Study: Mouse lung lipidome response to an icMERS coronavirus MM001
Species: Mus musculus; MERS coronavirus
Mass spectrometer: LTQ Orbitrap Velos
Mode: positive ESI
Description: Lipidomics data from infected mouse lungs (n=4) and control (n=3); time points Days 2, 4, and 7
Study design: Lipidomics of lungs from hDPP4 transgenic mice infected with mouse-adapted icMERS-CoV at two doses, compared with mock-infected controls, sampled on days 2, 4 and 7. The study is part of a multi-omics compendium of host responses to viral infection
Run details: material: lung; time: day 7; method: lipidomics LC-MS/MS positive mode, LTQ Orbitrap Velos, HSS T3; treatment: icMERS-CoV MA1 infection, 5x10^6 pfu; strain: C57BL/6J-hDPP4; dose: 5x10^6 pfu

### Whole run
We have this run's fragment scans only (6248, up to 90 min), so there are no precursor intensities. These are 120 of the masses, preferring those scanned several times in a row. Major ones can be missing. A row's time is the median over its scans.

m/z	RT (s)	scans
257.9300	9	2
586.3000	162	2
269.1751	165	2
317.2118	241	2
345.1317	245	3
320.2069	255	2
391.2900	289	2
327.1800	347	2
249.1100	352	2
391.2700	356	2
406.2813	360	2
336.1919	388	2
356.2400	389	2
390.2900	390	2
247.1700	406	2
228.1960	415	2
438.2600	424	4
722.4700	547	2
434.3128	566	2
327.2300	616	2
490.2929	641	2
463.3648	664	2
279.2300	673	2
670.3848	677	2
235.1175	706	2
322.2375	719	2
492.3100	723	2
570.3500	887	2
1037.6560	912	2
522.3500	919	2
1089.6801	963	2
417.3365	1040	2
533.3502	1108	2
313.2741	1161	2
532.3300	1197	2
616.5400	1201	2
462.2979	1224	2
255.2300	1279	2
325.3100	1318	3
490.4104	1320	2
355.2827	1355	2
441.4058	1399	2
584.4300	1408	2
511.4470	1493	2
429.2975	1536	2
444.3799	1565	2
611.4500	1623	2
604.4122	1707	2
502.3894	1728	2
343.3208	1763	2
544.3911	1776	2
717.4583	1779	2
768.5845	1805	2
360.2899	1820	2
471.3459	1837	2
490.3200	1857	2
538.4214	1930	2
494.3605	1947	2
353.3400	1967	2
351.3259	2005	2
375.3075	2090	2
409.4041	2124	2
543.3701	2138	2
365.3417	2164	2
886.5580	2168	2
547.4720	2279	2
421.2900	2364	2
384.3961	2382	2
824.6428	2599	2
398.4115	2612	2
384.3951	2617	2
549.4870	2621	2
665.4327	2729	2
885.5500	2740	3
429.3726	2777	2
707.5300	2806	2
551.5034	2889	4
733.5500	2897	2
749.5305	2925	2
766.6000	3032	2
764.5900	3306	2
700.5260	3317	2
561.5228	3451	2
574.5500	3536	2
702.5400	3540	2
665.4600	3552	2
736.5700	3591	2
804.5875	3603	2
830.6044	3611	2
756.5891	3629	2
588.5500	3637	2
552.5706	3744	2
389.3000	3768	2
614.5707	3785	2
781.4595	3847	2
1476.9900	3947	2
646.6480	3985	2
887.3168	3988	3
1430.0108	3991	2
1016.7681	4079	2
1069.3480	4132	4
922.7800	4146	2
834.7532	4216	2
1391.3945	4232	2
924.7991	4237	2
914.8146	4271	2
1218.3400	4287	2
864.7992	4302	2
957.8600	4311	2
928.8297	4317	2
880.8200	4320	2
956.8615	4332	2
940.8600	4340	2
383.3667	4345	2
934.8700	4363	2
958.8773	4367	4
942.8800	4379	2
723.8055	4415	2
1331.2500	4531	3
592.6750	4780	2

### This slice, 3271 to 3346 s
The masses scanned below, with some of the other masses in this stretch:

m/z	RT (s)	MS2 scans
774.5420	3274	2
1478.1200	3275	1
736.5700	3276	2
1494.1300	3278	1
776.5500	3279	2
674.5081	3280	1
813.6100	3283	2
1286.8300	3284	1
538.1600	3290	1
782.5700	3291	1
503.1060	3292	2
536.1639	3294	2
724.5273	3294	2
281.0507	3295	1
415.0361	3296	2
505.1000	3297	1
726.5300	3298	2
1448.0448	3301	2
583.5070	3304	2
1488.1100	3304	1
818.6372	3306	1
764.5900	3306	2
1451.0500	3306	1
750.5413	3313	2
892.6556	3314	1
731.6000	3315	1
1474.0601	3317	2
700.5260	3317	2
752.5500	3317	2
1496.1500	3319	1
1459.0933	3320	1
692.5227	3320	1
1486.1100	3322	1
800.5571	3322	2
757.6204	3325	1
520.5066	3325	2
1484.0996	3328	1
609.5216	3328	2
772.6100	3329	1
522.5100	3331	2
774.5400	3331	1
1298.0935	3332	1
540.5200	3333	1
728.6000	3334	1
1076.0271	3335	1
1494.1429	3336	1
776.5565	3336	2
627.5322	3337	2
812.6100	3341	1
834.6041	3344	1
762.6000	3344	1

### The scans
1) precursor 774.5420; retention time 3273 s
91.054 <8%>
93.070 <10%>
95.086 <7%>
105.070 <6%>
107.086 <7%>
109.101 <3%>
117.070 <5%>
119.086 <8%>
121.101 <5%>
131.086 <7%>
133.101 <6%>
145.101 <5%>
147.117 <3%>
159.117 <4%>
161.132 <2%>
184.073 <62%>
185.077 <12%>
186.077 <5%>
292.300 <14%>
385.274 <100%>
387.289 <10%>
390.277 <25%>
Composition C45H77NO7P+; not identified further. Likely class: Glycerophospholipids.

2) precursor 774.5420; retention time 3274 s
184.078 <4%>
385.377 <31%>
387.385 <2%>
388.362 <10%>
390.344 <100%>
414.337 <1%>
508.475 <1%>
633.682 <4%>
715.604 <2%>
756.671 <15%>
Composition C45H77NO7P+; not identified further. Likely class: Glycerophospholipids. This scan alone may not settle the call.

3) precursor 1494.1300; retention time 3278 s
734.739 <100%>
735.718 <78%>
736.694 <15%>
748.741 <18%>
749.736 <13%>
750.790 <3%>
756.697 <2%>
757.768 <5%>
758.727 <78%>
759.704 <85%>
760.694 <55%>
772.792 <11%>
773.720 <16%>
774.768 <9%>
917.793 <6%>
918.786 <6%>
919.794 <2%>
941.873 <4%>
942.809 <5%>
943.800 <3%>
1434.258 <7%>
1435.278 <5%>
Best ion formula, uncertain: C80H164N2NaO16P2+. This ion alone may not settle the call. Some main peaks are unassigned, so the spectrum may be mixed.

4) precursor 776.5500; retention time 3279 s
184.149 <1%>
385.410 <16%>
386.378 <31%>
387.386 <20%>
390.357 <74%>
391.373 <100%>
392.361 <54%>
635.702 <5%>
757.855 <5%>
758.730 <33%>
Best ion formula, uncertain: C45H77NO7P+. What was isolated is the M+2 isotope of that ion.

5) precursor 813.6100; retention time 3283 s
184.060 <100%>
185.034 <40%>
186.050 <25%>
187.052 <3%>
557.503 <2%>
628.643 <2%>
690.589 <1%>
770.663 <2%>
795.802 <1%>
Best ion formula, uncertain: C45H86N2O8P+.

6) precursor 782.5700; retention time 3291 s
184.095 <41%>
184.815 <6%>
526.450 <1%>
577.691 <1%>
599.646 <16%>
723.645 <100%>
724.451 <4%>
Best ion formula, uncertain: C44H81NO8P+. Some main peaks are unassigned, so the spectrum may be mixed.

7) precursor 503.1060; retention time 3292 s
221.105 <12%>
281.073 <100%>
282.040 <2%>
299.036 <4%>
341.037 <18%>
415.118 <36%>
Likely siloxane background ion. This scan alone may not settle the call.

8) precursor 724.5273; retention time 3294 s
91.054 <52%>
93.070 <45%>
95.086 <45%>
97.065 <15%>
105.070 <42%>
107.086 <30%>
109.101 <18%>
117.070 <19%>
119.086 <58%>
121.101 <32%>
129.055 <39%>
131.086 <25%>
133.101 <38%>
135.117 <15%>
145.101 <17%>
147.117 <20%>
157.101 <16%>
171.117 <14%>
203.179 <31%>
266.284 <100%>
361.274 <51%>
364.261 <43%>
Composition C41H75NO7P+; not identified further. Likely class: Glycerophospholipids.

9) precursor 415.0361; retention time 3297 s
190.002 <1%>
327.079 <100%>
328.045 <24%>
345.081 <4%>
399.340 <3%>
Likely inorganic or metal-containing ion. This scan alone may not settle the call.

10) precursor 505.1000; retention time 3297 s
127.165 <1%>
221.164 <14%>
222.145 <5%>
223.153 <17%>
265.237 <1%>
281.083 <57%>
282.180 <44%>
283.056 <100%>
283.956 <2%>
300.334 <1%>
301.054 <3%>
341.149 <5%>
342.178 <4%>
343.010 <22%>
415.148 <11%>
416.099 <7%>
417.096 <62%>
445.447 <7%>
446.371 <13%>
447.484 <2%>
Likely siloxane background ion. This scan alone may not settle the call.

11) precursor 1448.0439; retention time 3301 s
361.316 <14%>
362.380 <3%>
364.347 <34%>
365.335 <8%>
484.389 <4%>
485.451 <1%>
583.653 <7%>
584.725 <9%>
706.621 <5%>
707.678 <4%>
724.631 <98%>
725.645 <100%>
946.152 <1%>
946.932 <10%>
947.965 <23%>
Best ion formula, uncertain: C82H149N2O14P2+. This ion alone may not settle the call. Some main peaks are unassigned, so the spectrum may be mixed.

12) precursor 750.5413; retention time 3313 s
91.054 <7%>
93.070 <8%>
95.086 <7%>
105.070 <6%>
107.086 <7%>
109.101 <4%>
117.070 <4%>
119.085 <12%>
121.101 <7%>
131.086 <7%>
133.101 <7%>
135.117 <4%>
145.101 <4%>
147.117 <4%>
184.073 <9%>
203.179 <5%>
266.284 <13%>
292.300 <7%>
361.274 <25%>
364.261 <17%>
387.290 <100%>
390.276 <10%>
Composition C43H77NO7P+; not identified further. Likely class: Glycerophospholipids.

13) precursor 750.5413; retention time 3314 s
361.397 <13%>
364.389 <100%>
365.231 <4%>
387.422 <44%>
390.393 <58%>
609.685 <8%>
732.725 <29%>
Composition C43H77NO7P+; not identified further. This scan alone may not settle the call. Some main peaks are unassigned, so the spectrum may be mixed.

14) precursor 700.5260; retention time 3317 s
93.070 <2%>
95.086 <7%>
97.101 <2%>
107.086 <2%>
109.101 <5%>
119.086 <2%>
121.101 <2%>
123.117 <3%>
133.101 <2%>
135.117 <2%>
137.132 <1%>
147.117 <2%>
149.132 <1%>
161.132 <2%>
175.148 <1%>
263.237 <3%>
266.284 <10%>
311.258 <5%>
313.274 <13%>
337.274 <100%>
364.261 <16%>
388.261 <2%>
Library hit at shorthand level: PE O-34:3 | C39H74NO7P | [M+H]+.

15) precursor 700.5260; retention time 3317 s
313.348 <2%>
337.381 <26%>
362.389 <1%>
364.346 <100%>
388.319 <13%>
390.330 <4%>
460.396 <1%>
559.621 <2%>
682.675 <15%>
Composition C39H75NO7P+; not identified further. This scan alone may not settle the call. Some main peaks are unassigned, so the spectrum may be mixed.

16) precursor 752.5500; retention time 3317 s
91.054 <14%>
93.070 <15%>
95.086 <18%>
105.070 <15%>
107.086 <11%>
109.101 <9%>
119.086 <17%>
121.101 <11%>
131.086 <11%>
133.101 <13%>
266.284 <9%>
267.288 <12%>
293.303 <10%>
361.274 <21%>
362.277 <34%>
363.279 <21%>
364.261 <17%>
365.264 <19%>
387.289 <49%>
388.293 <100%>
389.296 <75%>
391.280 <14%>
Best ion formula, uncertain: C43H77NO7P+. What was isolated is the M+2 isotope of that ion.

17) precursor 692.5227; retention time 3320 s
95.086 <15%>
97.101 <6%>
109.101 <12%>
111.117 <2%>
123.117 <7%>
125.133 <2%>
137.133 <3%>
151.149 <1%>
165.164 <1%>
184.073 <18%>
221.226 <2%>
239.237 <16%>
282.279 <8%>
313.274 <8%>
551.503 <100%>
Composition C37H75NO8P+; not identified further. Likely class: Glycerophospholipids.

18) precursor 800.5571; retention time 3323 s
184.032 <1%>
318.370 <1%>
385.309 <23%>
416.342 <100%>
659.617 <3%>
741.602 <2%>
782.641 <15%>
Best ion formula, uncertain: C47H79NO7P+.

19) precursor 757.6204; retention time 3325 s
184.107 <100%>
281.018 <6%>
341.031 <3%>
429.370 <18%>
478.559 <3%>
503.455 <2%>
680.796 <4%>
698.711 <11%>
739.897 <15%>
Best ion formula, uncertain: C43H86N2O6P+. This scan alone may not settle the call. Some main peaks are unassigned, so the spectrum may be mixed.

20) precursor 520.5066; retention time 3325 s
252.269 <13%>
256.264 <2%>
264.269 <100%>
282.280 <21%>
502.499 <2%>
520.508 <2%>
Assigned product ions: 282.280 C18H36NO+, 264.269 C18H34N+. Fragments are those of a ceramide. Mass fits Cer 18:1;O2/16:0, C34H67NO3, as [M+H-H2O]+. Double-bond positions are not determined.

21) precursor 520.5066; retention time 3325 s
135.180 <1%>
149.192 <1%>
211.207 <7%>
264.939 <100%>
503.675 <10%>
Composition C34H66NO2+; not identified further. This scan alone may not settle the call. Some main peaks are unassigned, so the spectrum may be mixed.

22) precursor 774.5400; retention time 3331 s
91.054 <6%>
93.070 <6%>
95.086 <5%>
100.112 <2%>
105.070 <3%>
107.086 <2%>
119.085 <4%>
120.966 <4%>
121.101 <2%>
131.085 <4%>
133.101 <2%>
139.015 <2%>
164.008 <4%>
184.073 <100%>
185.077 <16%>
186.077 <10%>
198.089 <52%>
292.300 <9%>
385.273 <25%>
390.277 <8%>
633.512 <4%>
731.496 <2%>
Peaks explained: 292.300 C20H38N+, 198.089 C6H17NO4P+, 184.073 C5H15NO4P+. Composition C45H77NO7P+; not identified further.

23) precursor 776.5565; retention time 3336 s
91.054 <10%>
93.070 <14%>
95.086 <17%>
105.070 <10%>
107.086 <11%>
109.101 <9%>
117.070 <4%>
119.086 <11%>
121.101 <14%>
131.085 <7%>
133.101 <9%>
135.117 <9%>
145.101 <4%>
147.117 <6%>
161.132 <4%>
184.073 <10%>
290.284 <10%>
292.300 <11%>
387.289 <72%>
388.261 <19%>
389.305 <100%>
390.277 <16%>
Level 3: related to PE O-40:5, with -H4 (-4.0313 Da). So [M+H]+ of C45H78NO7P. The scaffold is a hypothesis.

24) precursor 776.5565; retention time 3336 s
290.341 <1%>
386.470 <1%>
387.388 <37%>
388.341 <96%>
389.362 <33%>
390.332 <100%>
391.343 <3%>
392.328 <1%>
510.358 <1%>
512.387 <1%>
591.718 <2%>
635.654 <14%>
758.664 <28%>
Best ion formula, uncertain: C45H79NO7P+. This scan alone may not settle the call.

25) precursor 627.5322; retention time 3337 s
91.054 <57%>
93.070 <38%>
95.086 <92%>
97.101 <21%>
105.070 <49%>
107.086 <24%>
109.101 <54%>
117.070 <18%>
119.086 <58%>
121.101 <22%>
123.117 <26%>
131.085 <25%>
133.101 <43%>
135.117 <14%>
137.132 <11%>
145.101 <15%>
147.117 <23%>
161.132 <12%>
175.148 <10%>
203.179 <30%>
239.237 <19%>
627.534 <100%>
Assigned product ions: 119.086 C9H11+, 109.101 C8H13+, 95.086 C7H11+, 91.054 C7H7+. C41H71O4+; most likely C41H72O5 as [M+H-H2O]+. No structure assigned. Likely class: Glycerolipids.

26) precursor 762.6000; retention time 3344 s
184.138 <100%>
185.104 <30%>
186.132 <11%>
Likely the lipid PC 34:0 (C42H84NO8P, [M+H]+).

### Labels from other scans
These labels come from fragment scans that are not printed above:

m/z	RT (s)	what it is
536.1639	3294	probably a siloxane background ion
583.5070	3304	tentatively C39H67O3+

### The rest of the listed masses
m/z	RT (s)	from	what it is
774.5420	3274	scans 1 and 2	C45H77NO7P+
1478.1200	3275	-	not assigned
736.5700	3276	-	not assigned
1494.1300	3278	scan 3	tentatively C80H164N2NaO16P2+ (the spectrum may be mixed)
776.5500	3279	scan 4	perhaps an isotope peak of C45H77NO7P+
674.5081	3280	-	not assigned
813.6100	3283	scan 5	tentatively C45H86N2O8P+
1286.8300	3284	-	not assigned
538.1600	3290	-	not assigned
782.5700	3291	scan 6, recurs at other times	tentatively C44H81NO8P+ (the spectrum may be mixed) (perhaps background, or a peak's tail)
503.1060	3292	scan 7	probably a siloxane background ion
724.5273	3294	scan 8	C41H75NO7P+
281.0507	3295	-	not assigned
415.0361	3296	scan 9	probably an inorganic or metal-containing ion
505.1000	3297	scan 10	probably a siloxane background ion
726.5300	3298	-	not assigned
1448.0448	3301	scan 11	tentatively C82H149N2O14P2+ (the spectrum may be mixed)
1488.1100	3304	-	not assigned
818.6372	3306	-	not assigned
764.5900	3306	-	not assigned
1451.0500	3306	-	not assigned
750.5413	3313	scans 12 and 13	C43H77NO7P+
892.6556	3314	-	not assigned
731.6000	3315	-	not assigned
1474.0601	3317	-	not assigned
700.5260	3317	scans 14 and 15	putatively PE O-34:3, C39H74NO7P [M+H]+
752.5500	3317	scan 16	perhaps an isotope peak of C43H77NO7P+
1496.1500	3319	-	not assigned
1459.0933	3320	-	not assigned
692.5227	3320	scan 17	C37H75NO8P+
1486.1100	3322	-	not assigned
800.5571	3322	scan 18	tentatively C47H79NO7P+
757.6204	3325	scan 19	tentatively C43H86N2O6P+ (the spectrum may be mixed)
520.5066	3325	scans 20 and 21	Cer 18:1;O2/16:0, C34H67NO3 [M+H-H2O]+
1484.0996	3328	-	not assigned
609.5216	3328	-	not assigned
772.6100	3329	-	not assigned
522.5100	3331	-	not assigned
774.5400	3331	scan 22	C45H77NO7P+
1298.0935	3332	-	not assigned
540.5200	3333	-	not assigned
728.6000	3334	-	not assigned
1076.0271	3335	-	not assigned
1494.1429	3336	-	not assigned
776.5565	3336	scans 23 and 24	probably C45H78NO7P [M+H]+
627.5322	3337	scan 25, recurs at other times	probably C41H72O5 [M+H-H2O]+ (perhaps background, or a peak's tail)
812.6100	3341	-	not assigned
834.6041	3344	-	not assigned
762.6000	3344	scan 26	likely PC 34:0, C42H84NO8P [M+H]+